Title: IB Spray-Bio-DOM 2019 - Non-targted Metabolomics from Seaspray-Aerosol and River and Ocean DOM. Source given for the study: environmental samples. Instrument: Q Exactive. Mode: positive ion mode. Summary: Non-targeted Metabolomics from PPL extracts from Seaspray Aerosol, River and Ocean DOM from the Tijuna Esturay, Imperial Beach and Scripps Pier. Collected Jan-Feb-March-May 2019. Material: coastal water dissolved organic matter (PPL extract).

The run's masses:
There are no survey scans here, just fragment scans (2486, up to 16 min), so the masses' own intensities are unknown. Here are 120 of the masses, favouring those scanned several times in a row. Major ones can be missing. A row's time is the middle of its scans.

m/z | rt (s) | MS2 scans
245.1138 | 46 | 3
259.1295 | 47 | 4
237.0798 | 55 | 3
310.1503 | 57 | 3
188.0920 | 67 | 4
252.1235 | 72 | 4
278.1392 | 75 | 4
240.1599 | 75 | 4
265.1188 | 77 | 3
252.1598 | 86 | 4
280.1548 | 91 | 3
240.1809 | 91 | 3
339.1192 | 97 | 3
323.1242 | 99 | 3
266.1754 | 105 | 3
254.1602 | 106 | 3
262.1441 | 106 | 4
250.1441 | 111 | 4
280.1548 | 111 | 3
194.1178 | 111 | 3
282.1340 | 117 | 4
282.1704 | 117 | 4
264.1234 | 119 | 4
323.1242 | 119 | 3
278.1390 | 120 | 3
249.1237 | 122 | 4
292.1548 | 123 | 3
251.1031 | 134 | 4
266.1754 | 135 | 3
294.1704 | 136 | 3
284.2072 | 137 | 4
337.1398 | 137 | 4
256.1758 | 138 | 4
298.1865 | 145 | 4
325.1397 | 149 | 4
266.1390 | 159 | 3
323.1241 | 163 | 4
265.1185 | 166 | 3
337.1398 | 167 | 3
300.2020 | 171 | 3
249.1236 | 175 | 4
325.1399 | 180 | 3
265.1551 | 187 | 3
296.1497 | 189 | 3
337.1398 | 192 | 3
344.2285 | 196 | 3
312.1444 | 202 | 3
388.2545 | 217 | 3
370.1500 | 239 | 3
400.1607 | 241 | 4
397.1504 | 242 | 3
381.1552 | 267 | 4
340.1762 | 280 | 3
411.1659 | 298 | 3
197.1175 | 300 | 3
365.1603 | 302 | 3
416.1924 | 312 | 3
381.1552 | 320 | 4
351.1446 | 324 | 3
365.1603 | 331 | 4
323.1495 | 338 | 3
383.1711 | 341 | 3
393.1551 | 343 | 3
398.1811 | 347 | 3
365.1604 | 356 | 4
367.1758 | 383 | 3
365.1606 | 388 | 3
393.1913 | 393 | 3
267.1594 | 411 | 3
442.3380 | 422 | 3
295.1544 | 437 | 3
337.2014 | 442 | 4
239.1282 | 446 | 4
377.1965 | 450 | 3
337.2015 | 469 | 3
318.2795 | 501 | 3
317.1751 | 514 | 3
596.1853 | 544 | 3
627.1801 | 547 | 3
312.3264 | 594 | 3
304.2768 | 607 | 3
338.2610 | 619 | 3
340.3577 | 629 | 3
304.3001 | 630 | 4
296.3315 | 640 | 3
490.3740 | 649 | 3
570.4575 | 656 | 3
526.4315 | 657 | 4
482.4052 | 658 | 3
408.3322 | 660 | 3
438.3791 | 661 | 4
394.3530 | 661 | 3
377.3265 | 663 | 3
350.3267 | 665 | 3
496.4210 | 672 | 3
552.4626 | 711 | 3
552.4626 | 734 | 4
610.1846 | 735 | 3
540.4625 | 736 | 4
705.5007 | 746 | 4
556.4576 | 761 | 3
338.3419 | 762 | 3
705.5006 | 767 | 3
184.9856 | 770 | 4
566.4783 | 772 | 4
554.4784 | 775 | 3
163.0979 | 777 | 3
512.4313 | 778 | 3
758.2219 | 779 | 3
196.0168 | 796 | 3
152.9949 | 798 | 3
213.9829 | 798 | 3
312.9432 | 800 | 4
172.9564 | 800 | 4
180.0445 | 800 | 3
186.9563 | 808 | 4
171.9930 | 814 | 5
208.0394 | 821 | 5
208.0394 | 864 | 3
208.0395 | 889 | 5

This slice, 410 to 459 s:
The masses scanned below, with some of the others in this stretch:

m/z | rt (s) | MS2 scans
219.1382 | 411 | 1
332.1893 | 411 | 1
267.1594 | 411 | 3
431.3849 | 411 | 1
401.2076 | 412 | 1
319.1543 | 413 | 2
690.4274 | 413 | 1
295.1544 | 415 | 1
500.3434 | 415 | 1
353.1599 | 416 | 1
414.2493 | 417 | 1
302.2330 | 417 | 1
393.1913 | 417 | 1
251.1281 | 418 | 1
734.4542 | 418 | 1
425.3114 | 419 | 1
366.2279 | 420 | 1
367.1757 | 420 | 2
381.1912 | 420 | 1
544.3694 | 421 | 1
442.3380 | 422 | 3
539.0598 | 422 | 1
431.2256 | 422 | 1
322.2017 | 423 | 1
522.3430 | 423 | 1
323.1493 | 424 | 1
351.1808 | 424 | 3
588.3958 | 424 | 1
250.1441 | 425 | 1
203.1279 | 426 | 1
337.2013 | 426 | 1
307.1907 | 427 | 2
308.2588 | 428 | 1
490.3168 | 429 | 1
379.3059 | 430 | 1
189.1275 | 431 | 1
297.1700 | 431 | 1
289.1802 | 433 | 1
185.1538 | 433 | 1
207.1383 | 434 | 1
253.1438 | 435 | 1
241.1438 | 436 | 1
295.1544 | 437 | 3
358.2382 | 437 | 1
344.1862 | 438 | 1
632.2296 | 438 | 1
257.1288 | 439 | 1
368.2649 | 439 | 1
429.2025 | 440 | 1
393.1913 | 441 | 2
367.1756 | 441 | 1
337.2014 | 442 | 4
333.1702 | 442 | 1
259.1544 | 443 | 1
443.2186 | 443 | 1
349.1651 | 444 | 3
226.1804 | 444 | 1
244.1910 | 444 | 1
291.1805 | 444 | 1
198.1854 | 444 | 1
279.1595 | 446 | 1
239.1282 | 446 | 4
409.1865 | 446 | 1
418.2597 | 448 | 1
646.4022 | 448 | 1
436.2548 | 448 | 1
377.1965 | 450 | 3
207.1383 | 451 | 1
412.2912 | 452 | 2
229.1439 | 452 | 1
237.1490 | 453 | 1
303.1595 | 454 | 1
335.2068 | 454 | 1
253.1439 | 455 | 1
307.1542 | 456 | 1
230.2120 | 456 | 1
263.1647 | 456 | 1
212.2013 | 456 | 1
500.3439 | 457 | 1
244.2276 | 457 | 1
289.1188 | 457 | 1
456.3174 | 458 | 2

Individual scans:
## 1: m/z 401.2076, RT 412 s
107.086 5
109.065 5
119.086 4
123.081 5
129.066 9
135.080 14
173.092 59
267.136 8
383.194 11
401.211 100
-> Candidate ion formulas, none certain: C22H29N2O5+, score 0.89; C14H35N4O5P2+, score 0.11. The first would be C22H28N2O5 as [M+H]+. If C22H29N2O5+: fragments: 173.092 C7H13N2O3+, 135.080 C9H11O+, 129.066 C5H9N2O2+, 123.081 C8H11O+, 119.086 C9H11+, 109.065 C7H9O+, 107.086 C8H11+.

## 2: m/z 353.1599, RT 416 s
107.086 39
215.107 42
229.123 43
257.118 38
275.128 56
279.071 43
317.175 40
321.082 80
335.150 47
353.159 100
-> C18H25O7+; most likely C18H24O7 as [M+H]+. No structure assigned. (p = 0.86).
Fragment ions:
- 107.086 C8H11+
- 215.107 C14H15O2+
- 229.123 C15H17O2+
- 257.118 C16H17O3+
- 275.128 C16H19O4+ (loss of C2H6O3)
- 335.150 C18H23O6+ (loss of H2O)
- 353.159 C18H25O7+ (precursor)

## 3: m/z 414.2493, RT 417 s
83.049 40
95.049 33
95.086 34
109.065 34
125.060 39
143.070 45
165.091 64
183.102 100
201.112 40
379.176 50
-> C21H36NO7+; most likely C21H35NO7 as [M+H]+. No structure assigned. (p = 0.87).
Fragment ions:
- 83.049 C5H7O+
- 95.049 C6H7O+
- 95.086 C7H11+
- 109.065 C7H9O+
- 125.060 C7H9O2+
- 143.070 C7H11O3+
- 165.091 C10H13O2+
- 183.102 C10H15O3+
- 201.112 C10H17O4+

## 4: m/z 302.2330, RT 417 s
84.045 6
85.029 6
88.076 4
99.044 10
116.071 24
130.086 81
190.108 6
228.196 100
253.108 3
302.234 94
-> C16H32NO4+; most likely C16H31NO4 as [M+H]+. No structure assigned. (p = 0.77).
Fragment ions:
- 84.045 C4H6NO+
- 85.029 C4H5O2+
- 99.044 C5H7O2+
- 116.071 C5H10NO2+
- 130.086 C6H12NO2+
- 190.108 C8H16NO4+
- 228.196 C13H26NO2+ (loss of C3H6O2)
- 302.234 C16H32NO4+ (precursor)

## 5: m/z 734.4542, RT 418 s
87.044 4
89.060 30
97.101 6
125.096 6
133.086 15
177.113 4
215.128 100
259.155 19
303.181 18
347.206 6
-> C33H68NO16+; most likely C33H64O16 as [M+NH4]+. No structure assigned. (p = 0.87).
Fragment ions:
- 87.044 C4H7O2+
- 89.060 C4H9O2+
- 97.101 C7H13+
- 125.096 C8H13O+
- 133.086 C6H13O3+
- 177.113 C8H17O4+
- 215.128 C11H19O4+
- 259.155 C13H23O5+
- 303.181 C15H27O6+
- 347.206 C17H31O7+

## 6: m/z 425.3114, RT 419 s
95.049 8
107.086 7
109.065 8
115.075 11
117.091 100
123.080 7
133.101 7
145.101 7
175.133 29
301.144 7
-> [M+H]+ of C21H44O8; probably PPG (7), CC(O)COC(C)COC(C)COC(C)COC(C)COC(C)COC(C)CO or a near isomer. (p = 0.75).
Possible structures for C21H44O8 [M+H]+ (probability):
- PPG (7), CC(O)COC(C)COC(C)COC(C)COC(C)COC(C)COC(C)CO: 0.28
- CC(O)COCC(C)OCC(C)OCC(C)OCC(C)OCC(C)OCC(C)O: 0.05
- OCCCOCCCOCCCOCCCOCCCOCCCOCCCO: 0.04
- not listed: 0.63
Fragment ions:
- 95.049 C6H7O+
- 107.086 C8H11+
- 109.065 C7H9O+
- 115.075 C6H11O2+
- 117.091 C6H13O2+
- 123.080 C8H11O+
- 133.101 C10H13+
- 145.101 C11H13+
- 175.133 C9H19O3+

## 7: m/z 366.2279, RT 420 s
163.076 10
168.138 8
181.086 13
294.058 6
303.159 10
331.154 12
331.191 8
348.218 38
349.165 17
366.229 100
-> Tentative composition C20H32NO5+. (p = 0.69).
Fragment ions:
- 163.076 C10H11O2+
- 168.138 C10H18NO+
- 181.086 C10H13O3+
- 303.159 C18H23O4+
- 331.191 C20H27O4+ (loss of H2O + NH3)
- 348.218 C20H30NO4+ (loss of H2O)
- 366.229 C20H32NO5+ (precursor)

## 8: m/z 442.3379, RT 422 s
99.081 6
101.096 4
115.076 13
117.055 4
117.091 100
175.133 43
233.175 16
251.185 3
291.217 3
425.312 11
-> Comes out with scan 6, and the two masses fit one molecule, C21H44O8, as [M+H]+ there and [M+NH4]+ here. Tentatively PPG (7), CC(O)COC(C)COC(C)COC(C)COC(C)COC(C)COC(C)CO (C21H44O8, [M+NH4]+). (p = 0.67).
Possible structures for C21H44O8 [M+NH4]+ (probability):
- PPG (7), CC(O)COC(C)COC(C)COC(C)COC(C)COC(C)COC(C)CO: 0.67
- CC(O)COCC(C)OCC(C)OCC(C)OCC(C)OCC(C)OCC(C)O: 0.04
- not listed: 0.29
Fragment ions:
- 99.081 C6H11O+
- 115.076 C6H11O2+
- 117.091 C6H13O2+
- 175.133 C9H19O3+
- 233.175 C12H25O4+
- 425.312 C21H45O8+ (loss of NH3)

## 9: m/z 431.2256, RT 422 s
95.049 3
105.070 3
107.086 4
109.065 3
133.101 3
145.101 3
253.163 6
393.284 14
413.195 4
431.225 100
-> Low-mass fragments fit 145.101 C11H13+, 133.101 C10H13+, 109.065 C7H9O+, 107.086 C8H11+, 105.070 C8H9+, 95.049 C6H7O+.

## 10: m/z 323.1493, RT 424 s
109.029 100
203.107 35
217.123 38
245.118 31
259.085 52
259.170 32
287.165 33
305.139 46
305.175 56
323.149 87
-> C17H23O6+; most likely C17H22O6 as [M+H]+. No structure assigned. This scan alone may not settle the call. (p = 0.75).
Fragment ions:
- 109.029 C6H5O2+
- 203.107 C13H15O2+
- 217.123 C14H17O2+
- 245.118 C15H17O3+ (loss of C2H6O3)
- 305.139 C17H21O5+ (loss of H2O)
- 323.149 C17H23O6+ (precursor)

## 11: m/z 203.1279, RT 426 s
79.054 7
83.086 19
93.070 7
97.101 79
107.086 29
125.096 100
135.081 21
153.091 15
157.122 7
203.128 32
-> [M+H]+ of C10H18O4; a weak lead is COC(=O)CCCCCCCC(=O)O or something close to it. (p = 0.52).
Possible structures for C10H18O4 [M+H]+ (probability):
- COC(=O)CCCCCCCC(=O)O: 0.39
- Sebacic acid, O=C(O)CCCCCCCCC(=O)O: 0.09
- not listed: 0.52
Fragment ions:
- 79.054 C6H7+
- 83.086 C6H11+
- 93.070 C7H9+
- 97.101 C7H13+
- 107.086 C8H11+
- 125.096 C8H13O+ (loss of C2H6O3)
- 135.081 C9H11O+
- 153.091 C9H13O2+
- 157.122 C9H17O2+ (loss of CH2O2)
- 203.128 C10H19O4+ (precursor)

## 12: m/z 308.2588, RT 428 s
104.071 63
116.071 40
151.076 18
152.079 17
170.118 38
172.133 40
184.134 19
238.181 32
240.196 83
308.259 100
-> The ion is C19H34NO2+. (p = 1.00).
Fragment ions:
- 104.071 C4H10NO2+
- 116.071 C5H10NO2+
- 151.076 C9H11O2+
- 170.118 C9H16NO2+
- 172.133 C9H18NO2+
- 184.134 C10H18NO2+
- 238.181 C14H24NO2+ (loss of C5H10)
- 240.196 C14H26NO2+ (loss of C5H8)
- 308.259 C19H34NO2+ (precursor)

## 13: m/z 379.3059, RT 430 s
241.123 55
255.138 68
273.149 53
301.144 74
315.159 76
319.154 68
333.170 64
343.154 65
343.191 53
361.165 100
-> Tentative composition C20H43O6+. The call may need more than this one scan.

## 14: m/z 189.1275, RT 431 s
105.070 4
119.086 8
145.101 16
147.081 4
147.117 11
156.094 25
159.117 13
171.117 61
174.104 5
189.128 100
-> The ion is C13H17O+. (p = 1.00).
Fragment ions:
- 105.070 C8H9+ (loss of C5H8O)
- 119.086 C9H11+ (loss of C4H6O)
- 145.101 C11H13+ (loss of C2H4O)
- 147.081 C10H11O+ (loss of C3H6)
- 147.117 C11H15+ (loss of C2H2O)
- 156.094 C12H12+•
- 159.117 C12H15+ (loss of CH2O)
- 171.117 C13H15+ (loss of H2O)
- 189.128 C13H17O+ (precursor)

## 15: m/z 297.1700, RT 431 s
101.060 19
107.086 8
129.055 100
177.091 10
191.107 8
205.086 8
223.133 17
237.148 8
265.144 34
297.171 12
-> The ion is C16H25O5+. (p = 0.99).
Fragment ions:
- 101.060 C5H9O2+
- 107.086 C8H11+
- 129.055 C6H9O3+
- 177.091 C11H13O2+
- 191.107 C12H15O2+
- 223.133 C13H19O3+ (loss of C3H6O2)
- 237.148 C14H21O3+ (loss of C2H4O2)
- 265.144 C15H21O4+ (loss of CH4O)
- 297.171 C16H25O5+ (precursor)

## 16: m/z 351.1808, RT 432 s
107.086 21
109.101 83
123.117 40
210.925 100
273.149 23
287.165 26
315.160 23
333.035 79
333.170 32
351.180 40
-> C19H27O6+; most likely C19H26O6 as [M+H]+. No structure assigned. (p = 0.89).
Fragment ions:
- 107.086 C8H11+
- 109.101 C8H13+
- 123.117 C9H15+
- 273.149 C17H21O3+ (loss of C2H6O3)
- 287.165 C18H23O3+ (loss of CH2O2 + H2O)
- 315.160 C19H23O4+ (loss of 2 H2O)
- 333.170 C19H25O5+ (loss of H2O)
- 351.180 C19H27O6+ (precursor)

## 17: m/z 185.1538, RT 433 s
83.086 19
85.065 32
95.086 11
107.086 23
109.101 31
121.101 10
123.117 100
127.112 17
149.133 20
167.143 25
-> The ion is C11H21O2+. (p = 1.00).
Fragment ions:
- 83.086 C6H11+
- 85.065 C5H9O+
- 95.086 C7H11+ (loss of C4H10O2)
- 107.086 C8H11+
- 109.101 C8H13+ (loss of C3H8O2)
- 121.101 C9H13+
- 123.117 C9H15+ (loss of C2H6O2)
- 127.112 C8H15O+ (loss of C3H6O)
- 149.133 C11H17+ (loss of 2 H2O)
- 167.143 C11H19O+ (loss of H2O)

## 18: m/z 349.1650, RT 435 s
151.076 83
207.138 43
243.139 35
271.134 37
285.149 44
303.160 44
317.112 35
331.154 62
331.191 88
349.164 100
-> C19H25O6+; most likely C19H24O6 as [M+H]+. No structure assigned. (p = 0.85).
Fragment ions:
- 151.076 C9H11O2+
- 207.138 C13H19O2+
- 243.139 C16H19O2+
- 271.134 C17H19O3+ (loss of C2H6O3)
- 285.149 C18H21O3+ (loss of CH2O2 + H2O)
- 303.160 C18H23O4+ (loss of CH2O2)
- 331.154 C19H23O5+ (loss of H2O)
- 349.164 C19H25O6+ (precursor)

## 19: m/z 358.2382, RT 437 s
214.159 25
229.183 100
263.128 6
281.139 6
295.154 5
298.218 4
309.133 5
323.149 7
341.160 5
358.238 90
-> Tentative composition C22H32NO3+. This scan alone may not settle the call. (p = 0.77).
Fragment ions:
- 214.159 C15H20N+
- 229.183 C16H23N+•
- 298.218 C20H28NO+ (loss of C2H4O2)
- 358.238 C22H32NO3+ (precursor)

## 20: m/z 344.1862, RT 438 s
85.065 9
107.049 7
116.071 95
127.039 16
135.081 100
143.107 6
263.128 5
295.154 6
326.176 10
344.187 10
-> The ion is C20H26NO4+. (p = 1.00). Likely class: Benzene and substituted derivatives.
Fragment ions:
- 85.065 C5H9O+
- 107.049 C7H7O+
- 116.071 C5H10NO2+
- 127.039 C6H7O3+
- 135.081 C9H11O+
- 143.107 C8H15O2+
- 263.128 C15H19O4+ (loss of C5H7N)
- 326.176 C20H24NO3+ (loss of H2O)
- 344.187 C20H26NO4+ (precursor)

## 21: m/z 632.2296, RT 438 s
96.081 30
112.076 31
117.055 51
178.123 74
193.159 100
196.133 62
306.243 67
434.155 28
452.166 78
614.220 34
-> Candidate ion formulas, none certain: C38H34NO8+, score 0.51. If C38H34NO8+: assigned ions: 614.220 C38H32NO7+, 452.166 C32H22NO2+, 434.155 C32H20NO+, 196.133 C11H18NO2+, 193.159 C13H21O+, 178.123 C11H16NO+, 117.055 C5H9O3+, 112.076 C6H10NO+, 96.081 C6H10N+. Losses from the precursor: H2O to 614.220, C6H12O6 to 452.166.

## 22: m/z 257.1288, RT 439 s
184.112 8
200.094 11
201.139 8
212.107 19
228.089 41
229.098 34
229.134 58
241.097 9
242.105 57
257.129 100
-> The ion is C15H17N2O2+. (p = 1.00).
Fragment ions:
- 184.112 C13H14N+ (loss of C2H3NO2)
- 200.094 C12H12N2O+•
- 201.139 C13H17N2+ (loss of C2O2)
- 212.107 C14H14NO+ (loss of CH3NO)
- 228.089 C13H12N2O2+•
- 229.098 C13H13N2O2+ (loss of C2H4)
- 229.134 C14H17N2O+ (loss of CO)
- 241.097 C14H13N2O2+ (loss of CH4)
- 242.105 C14H14N2O2+•
- 257.129 C15H17N2O2+ (precursor)

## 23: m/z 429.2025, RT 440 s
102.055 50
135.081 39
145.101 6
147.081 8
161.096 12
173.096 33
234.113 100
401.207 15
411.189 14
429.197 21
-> C23H29N2O6+; most likely C23H28N2O6 as [M+H]+. No structure assigned. (p = 0.81).
Possible structures for C23H28N2O6 [M+H]+ (probability):
- CC(C)(c1ccc(OCC(O)CNC=O)cc1)c1ccc(OCC2CNC(=O)O2)cc1 (in silico): 0.15
- not listed: 0.85
Fragment ions:
- 102.055 C4H8NO2+
- 135.081 C9H11O+
- 145.101 C11H13+
- 147.081 C10H11O+
- 161.096 C11H13O+
- 173.096 C12H13O+
- 234.113 C13H16NO3+
- 401.207 C22H29N2O5+ (loss of CO)

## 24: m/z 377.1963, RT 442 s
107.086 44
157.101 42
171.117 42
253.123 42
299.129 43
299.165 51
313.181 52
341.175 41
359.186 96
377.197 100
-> C21H29O6+; most likely C21H28O6 as [M+H]+. No structure assigned. (p = 0.91).
Fragment ions:
- 107.086 C8H11+
- 157.101 C12H13+
- 171.117 C13H15+
- 299.129 C18H19O4+
- 299.165 C19H23O3+ (loss of C2H6O3)
- 313.181 C20H25O3+ (loss of CH2O2 + H2O)
- 341.175 C21H25O4+ (loss of 2 H2O)
- 359.186 C21H27O5+ (loss of H2O)
- 377.197 C21H29O6+ (precursor)

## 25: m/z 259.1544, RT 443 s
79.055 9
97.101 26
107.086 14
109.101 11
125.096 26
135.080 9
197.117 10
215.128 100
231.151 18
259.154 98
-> [M+H]+ of C13H22O5; a weak lead is 1,4,7-trioxacyclohexadecane-8,16-dione, O=C1CCCCCCCC(=O)OCCOCCO1 or something close to it. (p = 0.50).
Possible structures (probability):
- 1,4,7-trioxacyclohexadecane-8,16-dione, O=C1CCCCCCCC(=O)OCCOCCO1 as [M+H]+: 0.32
- 9-[2-(2-hydroxyethoxy)ethoxy]-9-oxononanoic acid, O=C(O)CCCCCCCC(=O)OCCOCCO as [M+H-H2O]+: 0.05
- bis(2-hydroxyethyl) nonanedioate, O=C(CCCCCCCC(=O)OCCO)OCCO as [M+H-H2O]+: 0.04
- not listed: 0.59
Fragment ions:
- 79.055 C6H7+
- 97.101 C7H13+
- 107.086 C8H11+
- 109.101 C8H13+
- 125.096 C8H13O+
- 135.080 C9H11O+
- 197.117 C11H17O3+ (loss of C2H6O2)
- 215.128 C11H19O4+ (loss of C2H4O)
- 259.154 C13H23O5+ (precursor)

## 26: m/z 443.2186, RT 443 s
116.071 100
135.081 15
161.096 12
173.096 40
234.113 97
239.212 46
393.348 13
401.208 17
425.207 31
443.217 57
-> The ion is C24H31N2O6+. (p = 0.94). Likely class: Benzene and substituted derivatives. This scan alone may not settle the call.
Fragment ions:
- 116.071 C5H10NO2+
- 135.081 C9H11O+
- 161.096 C11H13O+
- 173.096 C12H13O+
- 234.113 C13H16NO3+
- 401.208 C22H29N2O5+ (loss of C2H2O)
- 425.207 C24H29N2O5+ (loss of H2O)
- 443.217 C24H31N2O6+ (precursor)

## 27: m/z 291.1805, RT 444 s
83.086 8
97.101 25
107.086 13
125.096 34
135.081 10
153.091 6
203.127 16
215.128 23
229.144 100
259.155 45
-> C14H27O6+; most likely C14H26O6 as [M+H]+. No structure assigned. (p = 0.99).
Fragment ions:
- 83.086 C6H11+
- 97.101 C7H13+
- 107.086 C8H11+
- 125.096 C8H13O+
- 135.081 C9H11O+
- 153.091 C9H13O2+
- 203.127 C10H19O4+ (loss of C4H8O2)
- 215.128 C11H19O4+ (loss of C3H8O2)
- 229.144 C12H21O4+ (loss of C2H6O2)
- 259.155 C13H23O5+ (loss of CH4O)

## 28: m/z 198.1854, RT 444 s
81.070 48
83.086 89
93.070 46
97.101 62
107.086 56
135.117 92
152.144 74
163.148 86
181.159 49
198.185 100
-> C12H24NO+; most likely C12H23NO as [M+H]+. No structure assigned. (p = 0.92).
Fragment ions:
- 81.070 C6H9+
- 83.086 C6H11+
- 93.070 C7H9+
- 97.101 C7H13+
- 107.086 C8H11+
- 135.117 C10H15+
- 152.144 C10H18N+ (loss of C2H6O)
- 163.148 C12H19+ (loss of H2O + NH3)
- 181.159 C12H21O+ (loss of NH3)
- 198.185 C12H24NO+ (precursor)

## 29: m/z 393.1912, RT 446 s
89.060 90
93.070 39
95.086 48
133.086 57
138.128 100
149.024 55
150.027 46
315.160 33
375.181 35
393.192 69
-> C21H29O7+; most likely C21H28O7 as [M+H]+. No structure assigned. (p = 0.96).
Fragment ions:
- 89.060 C4H9O2+
- 93.070 C7H9+
- 95.086 C7H11+
- 133.086 C6H13O3+
- 149.024 C8H5O3+
- 315.160 C19H23O4+ (loss of C2H6O3)
- 375.181 C21H27O6+ (loss of H2O)
- 393.192 C21H29O7+ (precursor)

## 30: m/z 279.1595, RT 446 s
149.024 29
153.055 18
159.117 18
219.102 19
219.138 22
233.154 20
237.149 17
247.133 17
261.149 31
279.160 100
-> The ion is C16H23O4+. (p = 1.00).
Fragment ions:
- 149.024 C8H5O3+
- 153.055 C8H9O3+
- 159.117 C12H15+
- 219.102 C13H15O3+ (loss of C3H8O)
- 219.138 C14H19O2+ (loss of C2H4O2)
- 233.154 C15H21O2+ (loss of CH2O2)
- 237.149 C14H21O3+ (loss of C2H2O)
- 247.133 C15H19O3+ (loss of CH4O)
- 261.149 C16H21O3+ (loss of H2O)
- 279.160 C16H23O4+ (precursor)

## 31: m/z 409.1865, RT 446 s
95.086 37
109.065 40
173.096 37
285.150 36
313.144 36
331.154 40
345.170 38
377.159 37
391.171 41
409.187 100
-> C21H29O8+; most likely C21H28O8 as [M+H]+. No structure assigned. (p = 0.92).
Fragment ions:
- 95.086 C7H11+
- 109.065 C7H9O+
- 173.096 C12H13O+
- 285.150 C18H21O3+
- 313.144 C19H21O4+
- 331.154 C19H23O5+ (loss of C2H6O3)
- 345.170 C20H25O5+ (loss of CH2O2 + H2O)
- 377.159 C20H25O7+ (loss of CH4O)
- 409.187 C21H29O8+ (precursor)

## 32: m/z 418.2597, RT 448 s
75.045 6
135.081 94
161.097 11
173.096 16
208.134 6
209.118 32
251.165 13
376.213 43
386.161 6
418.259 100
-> C24H36NO5+; most likely C24H35NO5 as [M+H]+. No structure assigned. (p = 0.95). Likely class: Benzene and substituted derivatives.
Possible structures for C24H35NO5 [M+H]+ (probability):
- CC(C)OCC(O)COc1ccc(C(C)(C)c2ccc(OCC(O)CN)cc2)cc1 (in silico): 0.14
- not listed: 0.86
Fragment ions:
- 75.045 C3H7O2+
- 135.081 C9H11O+
- 161.097 C11H13O+
- 173.096 C12H13O+
- 208.134 C12H18NO2+
- 209.118 C12H17O3+
- 251.165 C15H23O3+
- 376.213 C21H30NO5+ (loss of C3H6)
- 418.259 C24H36NO5+ (precursor)

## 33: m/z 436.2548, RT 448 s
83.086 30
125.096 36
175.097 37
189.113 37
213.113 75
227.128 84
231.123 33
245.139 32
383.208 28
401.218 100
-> Tentative composition C20H38NO9+.
Fragment ions:
- 83.086 C6H11+
- 125.096 C8H13O+
- 175.097 C8H15O4+
- 189.113 C9H17O4+
- 213.113 C11H17O4+
- 227.128 C12H19O4+
- 231.123 C11H19O5+
- 245.139 C12H21O5+
- 383.208 C20H31O7+ (loss of 2 H2O + NH3)
- 401.218 C20H33O8+ (loss of H2O + NH3)

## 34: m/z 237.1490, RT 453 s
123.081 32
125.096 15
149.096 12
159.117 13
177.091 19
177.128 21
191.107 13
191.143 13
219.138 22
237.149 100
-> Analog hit: Walleminone | C=C1CC(O)C(O)C(C)C(=O)CC2C1CC2(C)C | [M+H-H2O]+ | delta +1.9793 | +O -CH2. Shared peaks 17, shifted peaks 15. That gives C14H21O3+. Treat the relationship as a lead only.
Fragment ions:
- 123.081 C8H11O+
- 125.096 C8H13O+
- 149.096 C10H13O+ (loss of C4H8O2)
- 159.117 C12H15+ (loss of C2H6O3)
- 177.091 C11H13O2+ (loss of C3H8O)
- 177.128 C12H17O+ (loss of C2H4O2)
- 191.143 C13H19O+ (loss of CH2O2)
- 219.138 C14H19O2+ (loss of H2O)
- 237.149 C14H21O3+ (precursor)

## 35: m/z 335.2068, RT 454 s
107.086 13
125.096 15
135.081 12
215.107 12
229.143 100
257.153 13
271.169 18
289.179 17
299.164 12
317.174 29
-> [M+H]+ of C16H30O7; a weak lead is O=C(O)CCCCCCCCC(=O)OCCOCCOCCO or something close to it. (p = 0.51).
Fragment ions:
- 107.086 C8H11+
- 125.096 C8H13O+
- 135.081 C9H11O+
- 229.143 C12H21O4+

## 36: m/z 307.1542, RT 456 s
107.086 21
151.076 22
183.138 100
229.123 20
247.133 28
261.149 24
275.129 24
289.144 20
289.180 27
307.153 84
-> C17H23O5+; most likely C17H22O5 as [M+H]+. No structure assigned. (p = 0.78).
Fragment ions:
- 107.086 C8H11+
- 151.076 C9H11O2+
- 183.138 C11H19O2+
- 229.123 C15H17O2+ (loss of C2H6O3)
- 247.133 C15H19O3+ (loss of C2H4O2)
- 261.149 C16H21O3+ (loss of CH2O2)
- 275.129 C16H19O4+ (loss of CH4O)
- 289.144 C17H21O4+ (loss of H2O)
- 307.153 C17H23O5+ (precursor)

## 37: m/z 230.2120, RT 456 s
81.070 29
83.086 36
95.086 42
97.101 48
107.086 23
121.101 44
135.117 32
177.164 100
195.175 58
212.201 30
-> The ion is C13H28NO2+. (p = 0.99). Likely class: Fatty Acyls.
Fragment ions:
- 81.070 C6H9+
- 83.086 C6H11+
- 95.086 C7H11+
- 97.101 C7H13+
- 107.086 C8H11+
- 121.101 C9H13+
- 135.117 C10H15+
- 177.164 C13H21+ (loss of 2 H2O + NH3)
- 195.175 C13H23O+ (loss of H2O + NH3)
- 212.201 C13H26NO+ (loss of H2O)

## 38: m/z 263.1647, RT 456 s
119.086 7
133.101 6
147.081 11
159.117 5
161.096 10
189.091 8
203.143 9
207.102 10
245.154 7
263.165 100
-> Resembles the [M+H]+ spectrum of Terrecyclic Acid (C=C1C(=O)CC2C3CCC(C(=O)O)C12CC3(C)C, m/z 249.1485); the precursor differs by +CH2. (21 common, 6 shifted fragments) Formula C16H22O3, [M+H]+. Treat the relationship as a lead only.
Fragment ions:
- 119.086 C9H11+
- 133.101 C10H13+
- 147.081 C10H11O+
- 159.117 C12H15+
- 161.096 C11H13O+
- 189.091 C12H13O2+ (loss of C4H10O)
- 203.143 C14H19O+ (loss of C2H4O2)
- 207.102 C12H15O3+ (loss of C4H8)
- 245.154 C16H21O2+ (loss of H2O)
- 263.165 C16H23O3+ (precursor)

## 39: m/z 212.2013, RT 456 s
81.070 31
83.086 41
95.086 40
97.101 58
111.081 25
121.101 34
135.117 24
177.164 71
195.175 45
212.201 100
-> The ion is C13H26NO+. (p = 0.99).
Fragment ions:
- 81.070 C6H9+
- 83.086 C6H11+
- 95.086 C7H11+
- 97.101 C7H13+
- 111.081 C7H11O+
- 135.117 C10H15+
- 177.164 C13H21+ (loss of H2O + NH3)
- 195.175 C13H23O+ (loss of NH3)
- 212.201 C13H26NO+ (precursor)

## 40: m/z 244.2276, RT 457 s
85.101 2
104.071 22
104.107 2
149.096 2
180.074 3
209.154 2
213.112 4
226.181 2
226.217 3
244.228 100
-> C14H30NO2+; most likely C14H29NO2 as [M+H]+. No structure assigned. (p = 0.91).
Possible structures for C14H29NO2 [M+H]+ (probability):
- CCCCCCCCC(C)NCCCC(=O)O: 0.16
- not listed: 0.84
Fragment ions:
- 85.101 C6H13+
- 104.071 C4H10NO2+
- 104.107 C5H14NO+
- 226.217 C14H28NO+ (loss of H2O)
- 244.228 C14H30NO2+ (precursor)

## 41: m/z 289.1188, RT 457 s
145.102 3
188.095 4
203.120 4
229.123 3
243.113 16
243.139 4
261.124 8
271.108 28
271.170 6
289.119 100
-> C15H17N2O4+; most likely C15H16N2O4 as [M+H]+. No structure assigned. (p = 0.94).
Fragment ions:
- 145.102 C11H13+
- 188.095 C11H12N2O+•
- 243.113 C14H15N2O2+ (loss of CH2O2)
- 261.124 C14H17N2O3+ (loss of CO)
- 271.108 C15H15N2O3+ (loss of H2O)
- 289.119 C15H17N2O4+ (precursor)

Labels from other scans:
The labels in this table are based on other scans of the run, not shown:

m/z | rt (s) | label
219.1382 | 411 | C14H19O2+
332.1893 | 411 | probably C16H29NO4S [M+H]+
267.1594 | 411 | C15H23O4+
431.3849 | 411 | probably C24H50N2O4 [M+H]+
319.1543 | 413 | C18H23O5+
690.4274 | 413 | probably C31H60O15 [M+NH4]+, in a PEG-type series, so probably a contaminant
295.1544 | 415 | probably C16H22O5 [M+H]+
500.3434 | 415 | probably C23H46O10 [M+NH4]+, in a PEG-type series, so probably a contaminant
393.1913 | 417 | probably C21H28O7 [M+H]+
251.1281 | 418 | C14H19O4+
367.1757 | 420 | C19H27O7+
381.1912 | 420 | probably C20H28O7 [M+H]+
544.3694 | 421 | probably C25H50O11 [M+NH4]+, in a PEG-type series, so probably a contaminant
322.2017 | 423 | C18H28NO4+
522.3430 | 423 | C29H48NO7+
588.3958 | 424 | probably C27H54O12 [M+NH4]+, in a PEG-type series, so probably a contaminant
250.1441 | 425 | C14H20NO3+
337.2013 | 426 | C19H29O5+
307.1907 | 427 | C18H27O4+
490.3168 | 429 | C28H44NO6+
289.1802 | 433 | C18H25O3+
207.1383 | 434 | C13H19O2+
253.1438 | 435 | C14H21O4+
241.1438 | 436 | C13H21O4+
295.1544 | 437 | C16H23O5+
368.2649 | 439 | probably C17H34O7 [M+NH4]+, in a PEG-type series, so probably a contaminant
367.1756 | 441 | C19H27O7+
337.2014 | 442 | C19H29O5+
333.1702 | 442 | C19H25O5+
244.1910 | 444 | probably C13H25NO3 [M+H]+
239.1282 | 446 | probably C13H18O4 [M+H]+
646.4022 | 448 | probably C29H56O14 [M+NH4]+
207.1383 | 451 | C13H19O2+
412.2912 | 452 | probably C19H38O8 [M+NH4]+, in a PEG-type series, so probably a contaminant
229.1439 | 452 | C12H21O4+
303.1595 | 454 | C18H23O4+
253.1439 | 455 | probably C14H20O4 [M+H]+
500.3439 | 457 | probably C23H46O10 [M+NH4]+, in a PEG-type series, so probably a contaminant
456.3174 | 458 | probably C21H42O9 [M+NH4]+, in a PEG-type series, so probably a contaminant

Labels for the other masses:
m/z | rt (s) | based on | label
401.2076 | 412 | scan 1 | not assigned
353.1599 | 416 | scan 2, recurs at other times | probably C18H24O7 [M+H]+ (perhaps background, or a peak's tail)
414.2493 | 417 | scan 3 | probably C21H35NO7 [M+H]+
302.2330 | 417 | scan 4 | probably C16H31NO4 [M+H]+
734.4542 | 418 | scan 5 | probably C33H64O16 [M+NH4]+, in a PEG-type series, so probably a contaminant
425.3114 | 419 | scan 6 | likely PPG (7) or an isomer, C21H44O8 [M+H]+, usually a lab contaminant
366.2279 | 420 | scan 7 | tentatively C20H32NO5+
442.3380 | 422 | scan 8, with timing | probably [M+NH4]+ of the molecule that gives 425.3114 (likely PPG (7) or an isomer), usually a lab contaminant
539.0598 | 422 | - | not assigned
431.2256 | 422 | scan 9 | not assigned
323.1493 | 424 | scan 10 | probably C17H22O6 [M+H]+
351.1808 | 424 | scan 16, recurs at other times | probably C19H26O6 [M+H]+ (perhaps background, or a peak's tail)
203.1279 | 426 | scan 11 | tentatively COC(=O)CCCCCCCC(=O)O or an isomer, C10H18O4 [M+H]+
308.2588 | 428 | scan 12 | C19H34NO2+
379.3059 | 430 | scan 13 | tentatively C20H43O6+
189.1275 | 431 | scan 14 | C13H17O+
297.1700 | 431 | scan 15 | C16H25O5+
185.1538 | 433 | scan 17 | C11H21O2+
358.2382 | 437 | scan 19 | tentatively C22H32NO3+
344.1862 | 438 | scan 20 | C20H26NO4+
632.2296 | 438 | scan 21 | not assigned
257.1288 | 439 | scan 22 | C15H17N2O2+
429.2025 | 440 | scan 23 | probably C23H28N2O6 [M+H]+
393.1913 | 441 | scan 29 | probably C21H28O7 [M+H]+
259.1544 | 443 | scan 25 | tentatively 1,4,7-trioxacyclohexadecane-8,16-dione or an isomer, C13H22O5 [M+H]+, usually a lab contaminant
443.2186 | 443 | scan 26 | probably C24H31N2O6+
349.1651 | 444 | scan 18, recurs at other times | probably C19H24O6 [M+H]+ (perhaps background, or a peak's tail)
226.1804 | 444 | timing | probably [M+H-H2O]+ of the molecule that gives 244.1910 (C13H25NO3)
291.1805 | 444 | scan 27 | probably C14H26O6 [M+H]+
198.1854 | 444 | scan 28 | probably C12H23NO [M+H]+
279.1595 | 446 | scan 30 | C16H23O4+
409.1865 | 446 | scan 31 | probably C21H28O8 [M+H]+
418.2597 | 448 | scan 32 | probably C24H35NO5 [M+H]+
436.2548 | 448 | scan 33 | tentatively C20H38NO9+
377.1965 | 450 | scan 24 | probably C21H28O6 [M+H]+
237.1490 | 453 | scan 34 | C14H21O3+
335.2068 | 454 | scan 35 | tentatively O=C(O)CCCCCCCCC(=O)OCCOCCOCCO or an isomer, C16H30O7 [M+H]+, usually a lab contaminant
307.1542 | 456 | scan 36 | probably C17H22O5 [M+H]+
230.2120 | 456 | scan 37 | C13H28NO2+
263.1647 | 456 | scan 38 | probably C16H22O3 [M+H]+
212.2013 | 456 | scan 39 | C13H26NO+
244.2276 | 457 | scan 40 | probably C14H29NO2 [M+H]+
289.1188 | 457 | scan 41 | probably C15H16N2O4 [M+H]+

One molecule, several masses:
- At 419 s, 2 masses probably come from one molecule, likely PPG (7) or an isomer (C21H44O8), usually a lab contaminant: 425.3114 [M+H]+ and 442.3380 [M+NH4]+.
- At 444 s, 2 masses probably come from one molecule, C13H25NO3: 244.1910 [M+H]+ and 226.1804 [M+H-H2O]+.